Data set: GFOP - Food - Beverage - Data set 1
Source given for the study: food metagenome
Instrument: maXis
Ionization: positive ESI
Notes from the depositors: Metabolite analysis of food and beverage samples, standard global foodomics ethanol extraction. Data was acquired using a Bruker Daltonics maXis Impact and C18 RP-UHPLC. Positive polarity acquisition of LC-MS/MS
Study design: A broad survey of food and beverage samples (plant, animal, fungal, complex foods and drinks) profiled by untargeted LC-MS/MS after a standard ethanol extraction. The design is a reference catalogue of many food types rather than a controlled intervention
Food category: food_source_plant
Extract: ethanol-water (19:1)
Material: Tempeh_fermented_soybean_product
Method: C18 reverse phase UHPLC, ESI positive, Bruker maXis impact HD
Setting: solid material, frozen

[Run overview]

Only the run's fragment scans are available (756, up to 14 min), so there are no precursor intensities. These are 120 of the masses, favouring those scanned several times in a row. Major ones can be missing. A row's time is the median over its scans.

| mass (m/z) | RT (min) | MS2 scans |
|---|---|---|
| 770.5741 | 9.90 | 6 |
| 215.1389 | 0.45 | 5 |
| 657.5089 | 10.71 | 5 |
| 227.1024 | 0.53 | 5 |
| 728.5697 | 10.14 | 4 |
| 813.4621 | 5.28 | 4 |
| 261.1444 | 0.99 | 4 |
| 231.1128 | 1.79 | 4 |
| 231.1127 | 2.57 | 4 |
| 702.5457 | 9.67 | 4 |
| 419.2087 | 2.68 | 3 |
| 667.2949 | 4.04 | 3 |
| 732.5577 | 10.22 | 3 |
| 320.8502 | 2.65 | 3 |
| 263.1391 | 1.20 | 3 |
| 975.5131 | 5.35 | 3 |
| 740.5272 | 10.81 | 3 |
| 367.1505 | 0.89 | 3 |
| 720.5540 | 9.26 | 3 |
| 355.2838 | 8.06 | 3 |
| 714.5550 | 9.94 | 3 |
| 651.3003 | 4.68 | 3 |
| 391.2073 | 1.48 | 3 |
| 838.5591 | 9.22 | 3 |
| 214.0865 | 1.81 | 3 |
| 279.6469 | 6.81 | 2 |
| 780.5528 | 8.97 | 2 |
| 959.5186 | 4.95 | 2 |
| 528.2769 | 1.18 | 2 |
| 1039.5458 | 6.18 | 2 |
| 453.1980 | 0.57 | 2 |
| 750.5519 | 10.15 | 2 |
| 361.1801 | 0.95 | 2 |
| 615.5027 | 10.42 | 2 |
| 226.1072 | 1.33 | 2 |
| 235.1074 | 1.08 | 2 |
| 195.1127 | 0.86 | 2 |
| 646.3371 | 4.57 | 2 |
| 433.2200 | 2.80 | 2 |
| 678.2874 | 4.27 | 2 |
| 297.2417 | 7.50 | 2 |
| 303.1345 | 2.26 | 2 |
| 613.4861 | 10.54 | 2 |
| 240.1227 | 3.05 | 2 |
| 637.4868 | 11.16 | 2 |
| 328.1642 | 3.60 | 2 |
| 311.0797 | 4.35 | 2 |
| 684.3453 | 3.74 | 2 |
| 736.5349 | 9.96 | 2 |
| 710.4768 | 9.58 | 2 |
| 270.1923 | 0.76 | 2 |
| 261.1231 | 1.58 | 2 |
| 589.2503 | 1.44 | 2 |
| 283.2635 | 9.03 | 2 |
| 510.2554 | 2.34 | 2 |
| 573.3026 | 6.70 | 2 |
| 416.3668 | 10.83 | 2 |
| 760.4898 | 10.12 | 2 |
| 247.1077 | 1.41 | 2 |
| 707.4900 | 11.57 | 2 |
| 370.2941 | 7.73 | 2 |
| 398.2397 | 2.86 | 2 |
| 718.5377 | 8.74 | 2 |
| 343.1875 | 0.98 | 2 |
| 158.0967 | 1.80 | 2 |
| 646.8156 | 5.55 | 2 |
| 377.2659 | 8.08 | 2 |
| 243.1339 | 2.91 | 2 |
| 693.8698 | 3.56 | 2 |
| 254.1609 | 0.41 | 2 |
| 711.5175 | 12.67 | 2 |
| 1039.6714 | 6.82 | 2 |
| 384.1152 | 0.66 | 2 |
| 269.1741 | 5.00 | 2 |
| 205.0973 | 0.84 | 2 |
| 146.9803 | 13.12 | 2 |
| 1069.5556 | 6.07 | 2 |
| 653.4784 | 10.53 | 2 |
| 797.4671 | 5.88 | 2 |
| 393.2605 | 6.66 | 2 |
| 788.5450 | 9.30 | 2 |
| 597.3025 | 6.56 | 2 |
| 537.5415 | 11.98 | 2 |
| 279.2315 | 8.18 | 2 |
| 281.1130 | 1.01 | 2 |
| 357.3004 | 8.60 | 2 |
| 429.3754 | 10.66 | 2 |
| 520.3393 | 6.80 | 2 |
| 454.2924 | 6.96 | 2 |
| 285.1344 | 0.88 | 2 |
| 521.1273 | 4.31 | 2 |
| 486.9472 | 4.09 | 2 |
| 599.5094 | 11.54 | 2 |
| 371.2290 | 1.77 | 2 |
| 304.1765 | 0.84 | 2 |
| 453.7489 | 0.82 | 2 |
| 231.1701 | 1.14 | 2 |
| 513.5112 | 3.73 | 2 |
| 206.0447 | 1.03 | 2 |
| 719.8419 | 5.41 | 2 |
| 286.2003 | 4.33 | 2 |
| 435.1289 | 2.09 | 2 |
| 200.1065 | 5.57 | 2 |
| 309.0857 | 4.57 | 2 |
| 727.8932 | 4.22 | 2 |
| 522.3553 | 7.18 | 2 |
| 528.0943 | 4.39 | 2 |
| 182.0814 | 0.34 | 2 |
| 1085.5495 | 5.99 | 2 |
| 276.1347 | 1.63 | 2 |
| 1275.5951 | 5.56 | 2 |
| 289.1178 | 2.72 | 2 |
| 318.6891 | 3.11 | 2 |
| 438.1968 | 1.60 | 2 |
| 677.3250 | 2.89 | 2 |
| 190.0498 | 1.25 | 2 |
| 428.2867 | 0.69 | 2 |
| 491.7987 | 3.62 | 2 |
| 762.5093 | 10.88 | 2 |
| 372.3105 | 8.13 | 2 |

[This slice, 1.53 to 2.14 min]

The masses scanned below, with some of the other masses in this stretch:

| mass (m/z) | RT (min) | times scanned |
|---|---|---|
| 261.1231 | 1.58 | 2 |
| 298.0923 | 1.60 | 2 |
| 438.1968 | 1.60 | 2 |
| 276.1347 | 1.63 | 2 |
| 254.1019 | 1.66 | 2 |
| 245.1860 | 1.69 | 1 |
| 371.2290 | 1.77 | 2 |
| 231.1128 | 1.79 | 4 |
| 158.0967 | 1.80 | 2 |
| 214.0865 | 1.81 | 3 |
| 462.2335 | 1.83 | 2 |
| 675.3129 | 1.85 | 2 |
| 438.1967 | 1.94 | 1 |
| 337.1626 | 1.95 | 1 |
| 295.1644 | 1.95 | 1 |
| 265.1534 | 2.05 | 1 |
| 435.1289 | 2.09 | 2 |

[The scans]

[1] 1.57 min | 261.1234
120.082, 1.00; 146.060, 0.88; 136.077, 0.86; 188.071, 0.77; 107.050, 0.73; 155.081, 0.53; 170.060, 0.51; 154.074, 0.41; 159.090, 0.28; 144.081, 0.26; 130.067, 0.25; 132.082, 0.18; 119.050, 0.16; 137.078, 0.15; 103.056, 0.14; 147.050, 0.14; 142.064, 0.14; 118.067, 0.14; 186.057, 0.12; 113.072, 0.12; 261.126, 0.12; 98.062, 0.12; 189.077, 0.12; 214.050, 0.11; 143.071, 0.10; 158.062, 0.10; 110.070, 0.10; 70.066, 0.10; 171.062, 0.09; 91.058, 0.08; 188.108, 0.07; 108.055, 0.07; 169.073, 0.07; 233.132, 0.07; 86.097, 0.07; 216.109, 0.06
[M+H]+ of C14H16N2O3: cyclo(tyrosyl-prolyl), O=C1NC(Cc2ccc(O)cc2)C(=O)N2CCCC12, or an isomer much like it. (p = 0.95). Class: Carboxylic acids and derivatives.
Peak formulas, by exact mass:
  m/z 70.066 C4H8N+ (C10H9NO3 lost)
  m/z 86.097 C5H12N+ (C9H5NO3 lost)
  m/z 107.050 C7H7O+ (C7H10N2O2 lost)
  m/z 113.072 C5H9N2O+ (C9H8O2 lost)
  m/z 119.050 C8H7O+ (C6H10N2O2 lost)
  m/z 120.082 C8H10N+ (C6H7NO3 lost)
  m/z 132.082 C9H10N+ (C5H7NO3 lost)
  m/z 136.077 C8H10NO+ (C6H7NO2 lost)
  m/z 143.071 C7H11O3+ (C7H6N2 lost)
  m/z 144.081 C10H10N+ (C4H7NO3 lost)
  m/z 146.060 C9H8NO+ (C5H9NO2 lost)
  m/z 154.074 C7H10N2O2+•
  m/z 155.081 C7H11N2O2+ (C7H6O lost)
  m/z 170.060 C11H8NO+ (C3H9NO2 lost)
  m/z 186.057 C11H8NO2+ (C3H9NO lost)
  m/z 188.071 C11H10NO2+ (C3H7NO lost)
  m/z 188.108 C12H14NO+ (C2H3NO2 lost)
  m/z 261.126 C14H17N2O3+ precursor

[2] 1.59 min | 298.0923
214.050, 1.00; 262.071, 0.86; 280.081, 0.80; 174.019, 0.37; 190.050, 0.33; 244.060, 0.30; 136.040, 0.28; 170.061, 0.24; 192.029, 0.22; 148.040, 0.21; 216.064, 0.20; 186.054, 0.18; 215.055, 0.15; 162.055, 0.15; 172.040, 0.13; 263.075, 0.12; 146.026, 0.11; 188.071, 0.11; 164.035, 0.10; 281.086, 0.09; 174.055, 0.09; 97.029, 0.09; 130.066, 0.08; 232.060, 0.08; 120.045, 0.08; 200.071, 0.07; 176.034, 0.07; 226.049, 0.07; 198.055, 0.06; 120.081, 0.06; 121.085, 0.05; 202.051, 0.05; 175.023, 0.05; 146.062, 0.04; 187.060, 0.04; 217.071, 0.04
C13H16NO7+; most likely C13H15NO7 as [M+H]+. No structure assigned. (p = 0.85).
Ranked candidates for C13H15NO7 [M+H]+:
  O=C(O)c1cccc2c1NC1OC(CO)C(O)CC1(O)O2 (in silico) 0.13
  none of these 0.87
Peak formulas, by exact mass:
  m/z 97.029 C5H5O2+
  m/z 120.045 C7H6NO+ (C6H10O6 lost)
  m/z 120.081 C8H10N+ (C5H6O7 lost)
  m/z 130.066 C9H8N+ (C4H8O7 lost)
  m/z 136.040 C7H6NO2+ (C6H10O5 lost)
  m/z 148.040 C8H6NO2+ (C5H10O5 lost)
  m/z 162.055 C9H8NO2+ (C4H8O5 lost)
  m/z 164.035 C8H6NO3+ (C5H10O4 lost)
  m/z 170.061 C11H8NO+
  m/z 172.040 C10H6NO2+
  m/z 174.055 C10H8NO2+ (C3H8O5 lost)
  m/z 186.054 C8H10O5+•
  m/z 188.071 C11H10NO2+ (C2H6O5 lost)
  m/z 190.050 C10H8NO3+ (C3H8O4 lost)
  m/z 192.029 C9H6NO4+ (C4H10O3 lost)
  m/z 198.055 C12H8NO2+
  m/z 200.071 C12H10NO2+
  m/z 202.051 C11H8NO3+
  m/z 214.050 C12H8NO3+
  m/z 216.064 C9H12O6+•
  m/z 232.060 C12H10NO4+
  m/z 244.060 C13H10NO4+ (3 H2O lost)
  m/z 262.071 C13H12NO5+ (2 H2O lost)
  m/z 280.081 C13H14NO6+ (H2O lost)

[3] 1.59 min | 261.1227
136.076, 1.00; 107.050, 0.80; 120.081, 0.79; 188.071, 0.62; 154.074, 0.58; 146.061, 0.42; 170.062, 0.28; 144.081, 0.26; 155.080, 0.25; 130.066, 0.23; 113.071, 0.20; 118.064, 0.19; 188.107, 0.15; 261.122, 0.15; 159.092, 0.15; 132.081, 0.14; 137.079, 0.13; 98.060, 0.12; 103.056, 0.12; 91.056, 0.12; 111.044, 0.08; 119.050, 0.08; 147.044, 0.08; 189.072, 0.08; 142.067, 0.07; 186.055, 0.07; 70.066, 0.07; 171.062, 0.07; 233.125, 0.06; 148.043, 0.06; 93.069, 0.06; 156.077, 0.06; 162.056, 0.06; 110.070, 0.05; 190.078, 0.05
[M+H]+ of C14H16N2O3: cyclo(tyrosyl-prolyl), O=C1NC(Cc2ccc(O)cc2)C(=O)N2CCCC12, or an isomer much like it. (p = 0.97). Class: Carboxylic acids and derivatives.
Peak formulas, by exact mass:
  m/z 70.066 C4H8N+ (C10H9NO3 lost)
  m/z 93.069 C7H9+ (C7H8N2O3 lost)
  m/z 98.060 C5H8NO+ (C9H9NO2 lost)
  m/z 107.050 C7H7O+ (C7H10N2O2 lost)
  m/z 111.044 C6H7O2+ (C8H10N2O lost)
  m/z 113.071 C5H9N2O+ (C9H8O2 lost)
  m/z 118.064 C8H8N+ (C6H9NO3 lost)
  m/z 119.050 C8H7O+ (C6H10N2O2 lost)
  m/z 120.081 C8H10N+ (C6H7NO3 lost)
  m/z 130.066 C9H8N+ (C5H9NO3 lost)
  m/z 132.081 C9H10N+ (C5H7NO3 lost)
  m/z 136.076 C8H10NO+ (C6H7NO2 lost)
  m/z 144.081 C10H10N+ (C4H7NO3 lost)
  m/z 146.061 C9H8NO+ (C5H9NO2 lost)
  m/z 147.044 C9H7O2+ (C5H10N2O lost)
  m/z 154.074 C7H10N2O2+•
  m/z 159.092 C10H11N2+ (C4H6O3 lost)
  m/z 162.056 C9H8NO2+ (C5H9NO lost)
  m/z 170.062 C11H8NO+ (C3H9NO2 lost)
  m/z 186.055 C11H8NO2+ (C3H9NO lost)
  m/z 188.071 C11H10NO2+ (C3H7NO lost)
  m/z 188.107 C12H14NO+ (C2H3NO2 lost)
  m/z 261.122 C14H17N2O3+ precursor

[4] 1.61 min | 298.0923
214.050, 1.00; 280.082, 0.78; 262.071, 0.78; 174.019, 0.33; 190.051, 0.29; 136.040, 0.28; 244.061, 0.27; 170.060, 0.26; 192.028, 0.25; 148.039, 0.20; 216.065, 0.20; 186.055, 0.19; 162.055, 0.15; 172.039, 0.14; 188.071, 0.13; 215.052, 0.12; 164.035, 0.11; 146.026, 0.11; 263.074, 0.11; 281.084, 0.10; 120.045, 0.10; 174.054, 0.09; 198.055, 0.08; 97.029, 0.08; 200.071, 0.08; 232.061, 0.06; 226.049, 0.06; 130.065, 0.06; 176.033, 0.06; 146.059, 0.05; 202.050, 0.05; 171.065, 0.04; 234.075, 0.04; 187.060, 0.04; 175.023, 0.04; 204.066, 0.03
C13H16NO7+; most likely C13H15NO7 as [M+H]+. No structure assigned. (p = 0.86).
Ranked candidates for C13H15NO7 [M+H]+:
  O=C(O)c1cccc2c1NC1OC(CO)C(O)CC1(O)O2 (in silico) 0.13
  none of these 0.87
Peak formulas, by exact mass:
  m/z 97.029 C5H5O2+
  m/z 120.045 C7H6NO+ (C6H10O6 lost)
  m/z 130.065 C9H8N+ (C4H8O7 lost)
  m/z 136.040 C7H6NO2+ (C6H10O5 lost)
  m/z 148.039 C8H6NO2+ (C5H10O5 lost)
  m/z 162.055 C9H8NO2+ (C4H8O5 lost)
  m/z 164.035 C8H6NO3+ (C5H10O4 lost)
  m/z 170.060 C11H8NO+
  m/z 172.039 C10H6NO2+
  m/z 186.055 C11H8NO2+
  m/z 188.071 C11H10NO2+ (C2H6O5 lost)
  m/z 190.051 C10H8NO3+ (C3H8O4 lost)
  m/z 192.028 C9H6NO4+ (C4H10O3 lost)
  m/z 198.055 C12H8NO2+
  m/z 200.071 C12H10NO2+
  m/z 202.050 C11H8NO3+
  m/z 214.050 C12H8NO3+
  m/z 216.065 C9H12O6+•
  m/z 232.061 C12H10NO4+
  m/z 244.061 C13H10NO4+ (3 H2O lost)
  m/z 262.071 C13H12NO5+ (2 H2O lost)
  m/z 280.082 C13H14NO6+ (H2O lost)

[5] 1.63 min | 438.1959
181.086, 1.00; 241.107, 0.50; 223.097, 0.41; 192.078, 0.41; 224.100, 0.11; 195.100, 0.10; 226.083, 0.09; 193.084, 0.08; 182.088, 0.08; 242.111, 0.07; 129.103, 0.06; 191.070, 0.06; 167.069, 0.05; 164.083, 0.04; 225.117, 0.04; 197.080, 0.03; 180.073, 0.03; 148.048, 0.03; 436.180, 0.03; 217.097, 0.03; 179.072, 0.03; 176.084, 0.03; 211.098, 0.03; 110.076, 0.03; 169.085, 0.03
C18H32NO11+; most likely C18H28O11 as [M+NH4]+. No structure assigned. (p = 0.98).
Peak formulas, by exact mass:
  m/z 181.086 C10H13O3+
  m/z 191.070 C11H11O3+
  m/z 192.078 C11H12O3+•
  m/z 223.097 C12H15O4+
  m/z 241.107 C12H17O5+ (C6H15NO6 lost)

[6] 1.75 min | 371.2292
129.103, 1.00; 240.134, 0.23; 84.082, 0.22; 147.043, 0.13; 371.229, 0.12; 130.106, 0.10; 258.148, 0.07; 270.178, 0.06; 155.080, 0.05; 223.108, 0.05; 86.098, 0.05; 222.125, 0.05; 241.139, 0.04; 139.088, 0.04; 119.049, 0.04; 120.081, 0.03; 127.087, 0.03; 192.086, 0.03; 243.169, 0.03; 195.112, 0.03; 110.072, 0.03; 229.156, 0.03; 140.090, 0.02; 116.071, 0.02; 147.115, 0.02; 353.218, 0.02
Composition C17H31N4O5+; not identified further. (p = 1.00).
Ranked candidates:
  Glu-Lys-Leu, CC(C)CC(NC(=O)C(CCCCN)NC(=O)C(N)CCC(=O)O)C(=O)O as [M+H-H2O]+ 0.06
  CC(C)CC(NC(=O)C(CCCCN)NC(=O)C1CCC(=O)N1)C(=O)O as [M+H]+ (in silico) 0.04
  Glu-Lys-Ile, CCC(C)C(NC(=O)C(CCCCN)NC(=O)C(N)CCC(=O)O)C(=O)O as [M+H-H2O]+ 0.04
  none of these 0.86
Peak formulas, by exact mass:
  m/z 129.103 C6H13N2O+
  m/z 147.043 C7H5N3O+•
  m/z 222.125 C11H16N3O2+ (C6H15NO3 lost)
  m/z 223.108 C11H15N2O3+ (C6H16N2O2 lost)
  m/z 240.134 C11H18N3O3+ (C6H13NO2 lost)
  m/z 371.229 C17H31N4O5+ precursor

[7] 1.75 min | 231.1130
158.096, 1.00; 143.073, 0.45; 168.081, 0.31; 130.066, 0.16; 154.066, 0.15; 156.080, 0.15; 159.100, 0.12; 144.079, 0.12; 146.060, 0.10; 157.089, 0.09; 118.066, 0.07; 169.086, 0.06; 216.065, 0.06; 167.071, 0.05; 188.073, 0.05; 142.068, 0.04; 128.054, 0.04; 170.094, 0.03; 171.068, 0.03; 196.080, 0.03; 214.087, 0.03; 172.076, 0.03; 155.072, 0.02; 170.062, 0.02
Tetrahydroharman-3-carboxylic acid, C13H14N2O2, [M+H]+, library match (level 2). SMILES CC1NC(C(=O)O)Cc2c1[nH]c1ccccc21. Class: Harmala alkaloids.
Peak formulas, by exact mass:
  m/z 118.066 C8H8N+ (C5H7NO2 lost)
  m/z 130.066 C9H8N+ indolylmethyl (quinolinium)
  m/z 143.073 C10H9N+•
  m/z 146.060 C9H8NO+ (C4H7NO lost)
  m/z 154.066 C11H8N+ (C2H7NO2 lost)
  m/z 156.080 C11H10N+ (C2H5NO2 lost)
  m/z 158.096 C11H12N+ (C2H3NO2 lost)
  m/z 168.081 C12H10N+ (CH5NO2 lost)
  m/z 214.087 C13H12NO2+ (NH3 lost)

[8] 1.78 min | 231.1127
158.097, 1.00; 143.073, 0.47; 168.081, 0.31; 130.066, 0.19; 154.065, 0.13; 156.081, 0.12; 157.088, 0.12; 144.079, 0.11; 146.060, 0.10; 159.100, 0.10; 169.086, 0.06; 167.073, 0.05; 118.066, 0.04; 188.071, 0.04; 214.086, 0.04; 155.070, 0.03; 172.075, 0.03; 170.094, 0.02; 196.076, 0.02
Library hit: Tetrahydroharman-3-carboxylic acid; C13H14N2O2; [M+H]+; CC1NC(C(=O)O)Cc2c1[nH]c1ccccc21. Belongs to Harmala alkaloids.
Peak formulas, by exact mass:
  m/z 118.066 C8H8N+ (C5H7NO2 lost)
  m/z 130.066 C9H8N+ indolylmethyl (quinolinium)
  m/z 143.073 C10H9N+•
  m/z 146.060 C9H8NO+ (C4H7NO lost)
  m/z 154.065 C11H8N+ (C2H7NO2 lost)
  m/z 156.081 C11H10N+ (C2H5NO2 lost)
  m/z 157.088 C11H11N+•
  m/z 158.097 C11H12N+ (C2H3NO2 lost)
  m/z 168.081 C12H10N+ (CH5NO2 lost)
  m/z 188.071 C11H10NO2+ (C2H5N lost)
  m/z 196.076 C13H10NO+ (H2O + NH3 lost)
  m/z 214.086 C13H12NO2+ (NH3 lost)

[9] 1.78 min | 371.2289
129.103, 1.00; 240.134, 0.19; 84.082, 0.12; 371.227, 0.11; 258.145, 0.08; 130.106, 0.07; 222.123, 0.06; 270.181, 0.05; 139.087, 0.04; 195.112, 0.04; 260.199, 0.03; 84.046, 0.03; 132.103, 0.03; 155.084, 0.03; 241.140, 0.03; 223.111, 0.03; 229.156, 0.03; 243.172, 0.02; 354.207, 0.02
Composition C17H31N4O5+; not identified further. (p = 1.00).
Ranked candidates:
  Glu-Lys-Leu, CC(C)CC(NC(=O)C(CCCCN)NC(=O)C(N)CCC(=O)O)C(=O)O as [M+H-H2O]+ 0.06
  CC(C)CC(NC(=O)C(CCCCN)NC(=O)C1CCC(=O)N1)C(=O)O as [M+H]+ (in silico) 0.04
  Glu-Lys-Ile, CCC(C)C(NC(=O)C(CCCCN)NC(=O)C(N)CCC(=O)O)C(=O)O as [M+H-H2O]+ 0.04
  none of these 0.86
Peak formulas, by exact mass:
  m/z 129.103 C6H13N2O+
  m/z 222.123 C11H16N3O2+ (C6H15NO3 lost)
  m/z 240.134 C11H18N3O3+ (C6H13NO2 lost)
  m/z 258.145 C11H20N3O4+ (C6H11NO lost)
  m/z 270.181 C13H24N3O3+ (C4H7NO2 lost)
  m/z 371.227 C17H31N4O5+ precursor

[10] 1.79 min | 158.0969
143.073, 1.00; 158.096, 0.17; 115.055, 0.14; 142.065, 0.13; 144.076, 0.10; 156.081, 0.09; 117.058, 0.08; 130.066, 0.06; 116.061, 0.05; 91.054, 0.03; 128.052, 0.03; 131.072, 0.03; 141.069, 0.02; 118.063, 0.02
Composition C11H12N+; not identified further. May be an in-source fragment. (p = 1.00).
Peak formulas, by exact mass:
  m/z 115.055 C9H7+ (C2H5N lost)
  m/z 130.066 C9H8N+ (C2H4 lost)
  m/z 142.065 C10H8N+ (CH4 lost)
  m/z 143.073 C10H9N+•
  m/z 158.096 C11H12N+ precursor

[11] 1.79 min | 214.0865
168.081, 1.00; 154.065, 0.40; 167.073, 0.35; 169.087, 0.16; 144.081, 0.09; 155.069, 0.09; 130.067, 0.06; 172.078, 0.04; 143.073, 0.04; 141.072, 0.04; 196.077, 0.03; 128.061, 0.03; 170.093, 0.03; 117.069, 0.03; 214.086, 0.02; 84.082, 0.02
Appears at about the same time as scan 7, and the two masses fit one molecule, C13H14N2O2, as [M+H]+ there and [M+H-NH3]+ here. The ion is then C13H12NO2+.
Ranked candidates for C13H11NO2 [M+H]+:
  5-(1H-indol-3-yl)penta-2,4-dienoic acid, O=C(O)C=CC=Cc1c[nH]c2ccccc12 0.05
  2-(3H-pyrrolo[1,2-a]indol-3-yl)acetic acid, O=C(O)CC1C=Cn2c1cc1ccccc12 0.05
  none of these 0.90
Peak formulas, by exact mass:
  m/z 130.067 C9H8N+ (C4H4O2 lost)
  m/z 144.081 C10H10N+ (C3H2O2 lost)
  m/z 154.065 C11H8N+ (C2H4O2 lost)
  m/z 167.073 C12H9N+•
  m/z 168.081 C12H10N+ (CH2O2 lost)
  m/z 214.086 C13H12NO2+ precursor

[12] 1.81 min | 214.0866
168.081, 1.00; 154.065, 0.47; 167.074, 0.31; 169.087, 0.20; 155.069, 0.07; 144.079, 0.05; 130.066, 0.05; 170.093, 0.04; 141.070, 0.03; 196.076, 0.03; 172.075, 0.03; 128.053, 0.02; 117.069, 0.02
Elutes with scan 7, and together they fit one molecule, C13H14N2O2, as [M+H]+ there and [M+H-NH3]+ here. So this ion is probably C13H12NO2+.
Peak formulas, by exact mass:
  m/z 130.066 C9H8N+ (C4H4O2 lost)
  m/z 154.065 C11H8N+ (C2H4O2 lost)
  m/z 167.074 C12H9N+•
  m/z 168.081 C12H10N+ (CH2O2 lost)

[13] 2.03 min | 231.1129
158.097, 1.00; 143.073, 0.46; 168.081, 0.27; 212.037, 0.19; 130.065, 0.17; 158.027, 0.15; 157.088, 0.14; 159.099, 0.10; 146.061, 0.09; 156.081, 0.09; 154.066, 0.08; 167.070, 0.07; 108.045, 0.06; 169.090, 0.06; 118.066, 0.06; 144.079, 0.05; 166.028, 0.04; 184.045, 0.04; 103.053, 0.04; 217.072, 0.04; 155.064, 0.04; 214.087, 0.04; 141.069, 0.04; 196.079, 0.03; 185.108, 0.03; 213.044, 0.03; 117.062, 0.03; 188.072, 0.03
[M+H]+ of C13H14N2O2. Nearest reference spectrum Tetrahydroharman-3-carboxylic acid, CC1NC(C(=O)O)Cc2c1[nH]c1ccccc21; the fit is partial, so an isomer is as likely. Belongs to Alkaloids and derivatives / Harmala alkaloids.
Peak formulas, by exact mass:
  m/z 118.066 C8H8N+ (C5H7NO2 lost)
  m/z 130.065 C9H8N+ (C4H7NO2 lost)
  m/z 143.073 C10H9N+•
  m/z 146.061 C9H8NO+ (C4H7NO lost)
  m/z 154.066 C11H8N+ (C2H7NO2 lost)
  m/z 156.081 C11H10N+ (C2H5NO2 lost)
  m/z 157.088 C11H11N+•
  m/z 158.097 C11H12N+ (C2H3NO2 lost)
  m/z 168.081 C12H10N+ (CH5NO2 lost)
  m/z 188.072 C11H10NO2+ (C2H5N lost)
  m/z 214.087 C13H12NO2+ (NH3 lost)

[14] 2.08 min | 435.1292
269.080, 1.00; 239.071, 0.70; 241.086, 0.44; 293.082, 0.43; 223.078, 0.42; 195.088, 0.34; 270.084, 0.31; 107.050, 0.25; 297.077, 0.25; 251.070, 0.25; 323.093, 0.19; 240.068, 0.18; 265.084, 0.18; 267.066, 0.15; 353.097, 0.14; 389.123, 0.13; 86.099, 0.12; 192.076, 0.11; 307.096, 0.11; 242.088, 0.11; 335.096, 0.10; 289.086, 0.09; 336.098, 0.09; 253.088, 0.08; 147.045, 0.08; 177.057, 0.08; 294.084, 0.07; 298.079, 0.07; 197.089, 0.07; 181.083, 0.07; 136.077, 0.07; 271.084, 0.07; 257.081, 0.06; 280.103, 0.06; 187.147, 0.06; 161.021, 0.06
C21H23O10+; most likely C21H22O10 as [M+H]+. No structure assigned. (p = 0.95).
Ranked candidates for C21H22O10 [M+H]+:
  O=C1c2ccc(O)c(C3OC(CO)C(O)C(O)C3O)c2OC1(O)Cc1ccc(O)cc1 0.24
  none of these 0.76
Peak formulas, by exact mass:
  m/z 107.050 C7H7O+
  m/z 147.045 C9H7O2+
  m/z 195.088 C7H15O6+
  m/z 239.071 C15H11O3+ (C6H12O7 lost)
  m/z 241.086 C15H13O3+ (C6H10O7 lost)
  m/z 251.070 C16H11O3+ (C5H12O7 lost)
  m/z 253.088 C16H13O3+ (C5H10O7 lost)
  m/z 257.081 C15H13O4+ (C6H10O6 lost)
  m/z 267.066 C16H11O4+ (C5H12O6 lost)
  m/z 269.080 C16H13O4+ (C5H10O6 lost)
  m/z 289.086 C19H13O3+
  m/z 293.082 C18H13O4+
  m/z 297.077 C17H13O5+ (C4H10O5 lost)
  m/z 307.096 C19H15O4+
  m/z 323.093 C19H15O5+
  m/z 335.096 C13H19O10+ (C8H4 lost)
  m/z 389.123 C20H21O8+ (CH2O2 lost)

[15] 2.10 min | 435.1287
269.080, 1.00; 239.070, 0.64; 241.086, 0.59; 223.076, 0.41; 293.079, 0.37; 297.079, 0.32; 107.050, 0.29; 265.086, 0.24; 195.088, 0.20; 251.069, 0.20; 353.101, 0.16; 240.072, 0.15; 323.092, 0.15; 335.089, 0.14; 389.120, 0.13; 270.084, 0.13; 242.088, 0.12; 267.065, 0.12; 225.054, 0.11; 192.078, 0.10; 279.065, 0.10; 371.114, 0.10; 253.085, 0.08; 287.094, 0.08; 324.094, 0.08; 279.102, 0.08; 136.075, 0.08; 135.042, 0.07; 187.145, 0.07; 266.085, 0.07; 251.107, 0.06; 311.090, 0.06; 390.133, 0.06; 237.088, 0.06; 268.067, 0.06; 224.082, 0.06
C21H23O10+; most likely C21H22O10 as [M+H]+. No structure assigned. (p = 0.96).
Ranked candidates for C21H22O10 [M+H]+:
  O=C1c2ccc(O)c(C3OC(CO)C(O)C(O)C3O)c2OC1(O)Cc1ccc(O)cc1 0.24
  none of these 0.76
Peak formulas, by exact mass:
  m/z 107.050 C7H7O+
  m/z 195.088 C7H15O6+
  m/z 223.076 C15H11O2+
  m/z 239.070 C15H11O3+ (C6H12O7 lost)
  m/z 241.086 C15H13O3+ (C6H10O7 lost)
  m/z 251.107 C17H15O2+ (C4H8O8 lost)
  m/z 265.086 C17H13O3+ (C4H10O7 lost)
  m/z 267.065 C16H11O4+ (C5H12O6 lost)
  m/z 269.080 C16H13O4+ (C5H10O6 lost)
  m/z 279.102 C18H15O3+ (C3H8O7 lost)
  m/z 287.094 C16H15O5+ (C5H8O5 lost)
  m/z 323.092 C19H15O5+
  m/z 353.101 C20H17O6+
  m/z 371.114 C20H19O7+ (CH2O2 + H2O lost)

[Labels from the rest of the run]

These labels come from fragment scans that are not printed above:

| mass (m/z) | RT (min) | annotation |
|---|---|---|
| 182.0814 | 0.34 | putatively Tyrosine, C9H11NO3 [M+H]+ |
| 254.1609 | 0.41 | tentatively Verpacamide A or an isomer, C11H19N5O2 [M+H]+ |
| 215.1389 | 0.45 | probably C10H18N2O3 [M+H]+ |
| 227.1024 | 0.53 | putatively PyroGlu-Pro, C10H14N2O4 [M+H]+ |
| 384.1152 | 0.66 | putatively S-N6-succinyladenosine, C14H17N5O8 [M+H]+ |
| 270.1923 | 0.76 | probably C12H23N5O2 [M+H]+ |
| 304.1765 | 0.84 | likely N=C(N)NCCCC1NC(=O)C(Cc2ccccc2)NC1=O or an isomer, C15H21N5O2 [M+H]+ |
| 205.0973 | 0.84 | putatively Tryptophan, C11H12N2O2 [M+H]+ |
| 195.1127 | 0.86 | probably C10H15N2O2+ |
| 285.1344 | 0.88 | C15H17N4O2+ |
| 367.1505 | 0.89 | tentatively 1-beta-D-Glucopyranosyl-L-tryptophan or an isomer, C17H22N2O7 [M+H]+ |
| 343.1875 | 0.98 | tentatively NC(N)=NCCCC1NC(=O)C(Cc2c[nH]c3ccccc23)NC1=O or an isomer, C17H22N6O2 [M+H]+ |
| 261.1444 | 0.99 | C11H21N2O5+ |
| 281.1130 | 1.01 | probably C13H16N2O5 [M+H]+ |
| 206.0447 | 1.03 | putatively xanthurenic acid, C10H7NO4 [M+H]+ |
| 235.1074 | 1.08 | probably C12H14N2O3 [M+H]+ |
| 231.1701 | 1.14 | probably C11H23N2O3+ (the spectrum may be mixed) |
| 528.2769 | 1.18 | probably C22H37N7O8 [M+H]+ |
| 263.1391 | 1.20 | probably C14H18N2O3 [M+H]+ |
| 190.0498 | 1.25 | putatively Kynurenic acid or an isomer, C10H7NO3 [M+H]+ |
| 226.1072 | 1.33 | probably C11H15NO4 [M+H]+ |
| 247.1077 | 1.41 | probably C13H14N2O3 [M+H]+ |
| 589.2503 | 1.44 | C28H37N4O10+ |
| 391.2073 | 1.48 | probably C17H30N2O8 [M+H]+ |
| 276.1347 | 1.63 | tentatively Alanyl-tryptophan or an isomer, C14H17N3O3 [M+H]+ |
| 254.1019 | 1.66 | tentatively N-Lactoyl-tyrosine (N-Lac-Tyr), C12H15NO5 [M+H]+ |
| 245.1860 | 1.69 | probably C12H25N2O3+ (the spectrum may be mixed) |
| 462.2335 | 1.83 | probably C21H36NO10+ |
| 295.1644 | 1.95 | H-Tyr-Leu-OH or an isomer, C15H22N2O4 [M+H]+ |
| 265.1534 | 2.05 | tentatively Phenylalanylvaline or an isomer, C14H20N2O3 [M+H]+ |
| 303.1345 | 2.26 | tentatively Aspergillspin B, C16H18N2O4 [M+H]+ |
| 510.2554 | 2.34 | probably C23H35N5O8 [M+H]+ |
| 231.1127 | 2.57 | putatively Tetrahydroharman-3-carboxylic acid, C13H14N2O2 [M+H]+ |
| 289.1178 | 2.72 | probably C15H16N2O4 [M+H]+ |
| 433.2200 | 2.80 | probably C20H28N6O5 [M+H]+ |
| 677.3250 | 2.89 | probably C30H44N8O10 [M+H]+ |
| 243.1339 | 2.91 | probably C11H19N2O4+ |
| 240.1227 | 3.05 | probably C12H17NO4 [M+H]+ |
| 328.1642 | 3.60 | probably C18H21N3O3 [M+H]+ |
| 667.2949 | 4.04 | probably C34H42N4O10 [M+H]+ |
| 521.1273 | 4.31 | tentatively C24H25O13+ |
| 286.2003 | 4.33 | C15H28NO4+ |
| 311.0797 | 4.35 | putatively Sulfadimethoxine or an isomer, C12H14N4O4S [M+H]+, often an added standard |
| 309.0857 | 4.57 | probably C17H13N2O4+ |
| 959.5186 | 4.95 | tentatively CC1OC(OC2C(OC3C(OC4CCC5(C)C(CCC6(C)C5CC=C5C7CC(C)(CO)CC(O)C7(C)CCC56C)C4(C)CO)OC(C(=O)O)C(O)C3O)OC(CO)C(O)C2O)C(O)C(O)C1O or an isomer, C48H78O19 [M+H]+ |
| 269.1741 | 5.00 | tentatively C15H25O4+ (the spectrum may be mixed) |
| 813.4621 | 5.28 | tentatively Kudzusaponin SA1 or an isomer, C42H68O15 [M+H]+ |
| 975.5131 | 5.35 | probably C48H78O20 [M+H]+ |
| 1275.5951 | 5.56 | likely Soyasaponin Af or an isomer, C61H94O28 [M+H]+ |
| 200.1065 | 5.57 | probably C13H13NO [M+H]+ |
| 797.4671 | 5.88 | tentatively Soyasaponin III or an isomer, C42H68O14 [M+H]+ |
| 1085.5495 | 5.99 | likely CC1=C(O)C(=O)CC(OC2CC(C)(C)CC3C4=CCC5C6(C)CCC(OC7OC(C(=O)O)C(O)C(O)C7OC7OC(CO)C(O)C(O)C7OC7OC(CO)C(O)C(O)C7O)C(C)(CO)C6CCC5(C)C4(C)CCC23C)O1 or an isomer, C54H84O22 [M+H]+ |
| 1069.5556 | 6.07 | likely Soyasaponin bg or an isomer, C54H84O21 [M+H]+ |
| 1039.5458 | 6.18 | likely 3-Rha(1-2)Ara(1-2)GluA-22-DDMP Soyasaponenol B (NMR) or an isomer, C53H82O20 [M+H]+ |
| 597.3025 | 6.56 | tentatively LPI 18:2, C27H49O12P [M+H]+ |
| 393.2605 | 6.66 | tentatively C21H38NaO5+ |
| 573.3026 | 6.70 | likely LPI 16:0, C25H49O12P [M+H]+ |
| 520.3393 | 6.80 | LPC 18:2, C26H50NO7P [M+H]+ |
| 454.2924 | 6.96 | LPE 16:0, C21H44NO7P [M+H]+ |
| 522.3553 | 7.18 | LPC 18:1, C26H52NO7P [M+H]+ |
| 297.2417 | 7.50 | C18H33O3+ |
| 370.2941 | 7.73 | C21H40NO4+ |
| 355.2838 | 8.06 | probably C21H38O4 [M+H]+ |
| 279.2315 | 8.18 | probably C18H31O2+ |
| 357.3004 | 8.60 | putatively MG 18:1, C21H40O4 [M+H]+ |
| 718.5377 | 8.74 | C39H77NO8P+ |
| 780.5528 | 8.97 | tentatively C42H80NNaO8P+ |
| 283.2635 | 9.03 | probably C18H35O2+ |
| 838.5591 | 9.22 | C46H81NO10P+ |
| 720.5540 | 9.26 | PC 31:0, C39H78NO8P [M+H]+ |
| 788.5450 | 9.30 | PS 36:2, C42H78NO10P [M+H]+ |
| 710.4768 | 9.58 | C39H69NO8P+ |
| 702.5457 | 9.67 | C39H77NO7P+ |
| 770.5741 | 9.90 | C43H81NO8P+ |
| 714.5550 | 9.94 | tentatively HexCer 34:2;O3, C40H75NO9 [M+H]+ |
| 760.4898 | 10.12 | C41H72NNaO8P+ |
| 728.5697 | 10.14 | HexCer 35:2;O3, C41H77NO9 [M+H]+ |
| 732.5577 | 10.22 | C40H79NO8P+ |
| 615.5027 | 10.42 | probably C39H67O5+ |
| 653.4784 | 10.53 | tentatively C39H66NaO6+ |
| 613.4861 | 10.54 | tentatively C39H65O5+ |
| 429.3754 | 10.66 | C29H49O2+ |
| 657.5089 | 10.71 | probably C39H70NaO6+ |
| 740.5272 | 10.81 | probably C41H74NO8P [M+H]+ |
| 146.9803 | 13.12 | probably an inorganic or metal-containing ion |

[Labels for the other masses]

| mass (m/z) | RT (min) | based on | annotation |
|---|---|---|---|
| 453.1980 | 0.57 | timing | probably [2M+H]+ of the molecule that gives 227.1024 (putatively PyroGlu-Pro) |
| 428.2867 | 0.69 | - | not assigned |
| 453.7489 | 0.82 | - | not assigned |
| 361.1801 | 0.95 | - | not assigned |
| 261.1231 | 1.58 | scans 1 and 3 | cyclo(tyrosyl-prolyl) or an isomer, C14H16N2O3 [M+H]+ |
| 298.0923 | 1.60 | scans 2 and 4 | probably C13H15NO7 [M+H]+ |
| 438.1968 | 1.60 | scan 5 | probably C18H28O11 [M+NH4]+ |
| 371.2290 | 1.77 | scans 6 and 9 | C17H31N4O5+ |
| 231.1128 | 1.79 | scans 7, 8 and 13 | putatively Tetrahydroharman-3-carboxylic acid, C13H14N2O2 [M+H]+ |
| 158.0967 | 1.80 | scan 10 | C11H12N+ |
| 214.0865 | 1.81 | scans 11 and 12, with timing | probably [M+H-NH3]+ of the molecule that gives 231.1128 (putatively Tetrahydroharman-3-carboxylic acid) |
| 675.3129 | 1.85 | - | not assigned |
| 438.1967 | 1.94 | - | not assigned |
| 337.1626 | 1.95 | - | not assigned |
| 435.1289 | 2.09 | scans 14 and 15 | probably C21H22O10 [M+H]+ |
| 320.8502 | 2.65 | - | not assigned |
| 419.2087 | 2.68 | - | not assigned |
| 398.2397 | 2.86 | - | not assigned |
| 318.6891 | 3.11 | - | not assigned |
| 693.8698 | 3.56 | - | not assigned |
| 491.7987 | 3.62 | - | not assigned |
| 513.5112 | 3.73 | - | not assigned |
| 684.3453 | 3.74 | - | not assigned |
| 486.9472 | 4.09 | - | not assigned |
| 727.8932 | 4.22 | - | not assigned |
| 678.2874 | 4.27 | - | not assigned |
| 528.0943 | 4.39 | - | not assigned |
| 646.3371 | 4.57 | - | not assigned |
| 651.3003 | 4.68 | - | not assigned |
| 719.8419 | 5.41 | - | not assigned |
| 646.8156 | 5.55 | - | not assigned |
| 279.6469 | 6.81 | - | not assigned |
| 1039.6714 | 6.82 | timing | probably [2M+H]+ of the molecule that gives 520.3393 (LPC 18:2) |
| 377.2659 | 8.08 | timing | probably [M+Na]+ of the molecule that gives 355.2838 (C21H38O4) |
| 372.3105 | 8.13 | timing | probably [M+NH4]+ of the molecule that gives 355.2838 (C21H38O4) |
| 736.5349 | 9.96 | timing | probably [M+Na]+ of the molecule that gives 714.5550 (tentatively HexCer 34:2;O3) |
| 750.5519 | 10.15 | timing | probably [M+Na]+ of the molecule that gives 728.5697 (HexCer 35:2;O3) |
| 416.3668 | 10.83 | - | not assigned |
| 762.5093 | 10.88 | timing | probably [M+Na]+ of the molecule that gives 740.5272 (C41H74NO8P) |
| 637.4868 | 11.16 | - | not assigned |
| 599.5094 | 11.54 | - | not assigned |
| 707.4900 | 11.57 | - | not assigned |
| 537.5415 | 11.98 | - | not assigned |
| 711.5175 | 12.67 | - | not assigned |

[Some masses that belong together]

- At 0.53 min, 2 masses probably come from one molecule, putatively PyroGlu-Pro (C10H14N2O4): 227.1024 [M+H]+ and 453.1980 [2M+H]+.
- At 1.79 min, 2 masses probably come from one molecule, putatively Tetrahydroharman-3-carboxylic acid (C13H14N2O2): 231.1128 [M+H]+ and 214.0865 [M+H-NH3]+.
- At 6.80 min, 2 masses probably come from one molecule, LPC 18:2 (C26H50NO7P): 520.3393 [M+H]+ and 1039.6714 [2M+H]+.
- At 8.06 min, 3 masses probably come from one molecule, C21H38O4: 355.2838 [M+H]+, 377.2659 [M+Na]+ and 372.3105 [M+NH4]+.
- At 9.94 min, 2 masses probably come from one molecule, tentatively HexCer 34:2;O3 (C40H75NO9): 714.5550 [M+H]+ and 736.5349 [M+Na]+.
- At 10.14 min, 2 masses probably come from one molecule, HexCer 35:2;O3 (C41H77NO9): 728.5697 [M+H]+ and 750.5519 [M+Na]+.
- At 10.81 min, 2 masses probably come from one molecule, C41H74NO8P: 740.5272 [M+H]+ and 762.5093 [M+Na]+.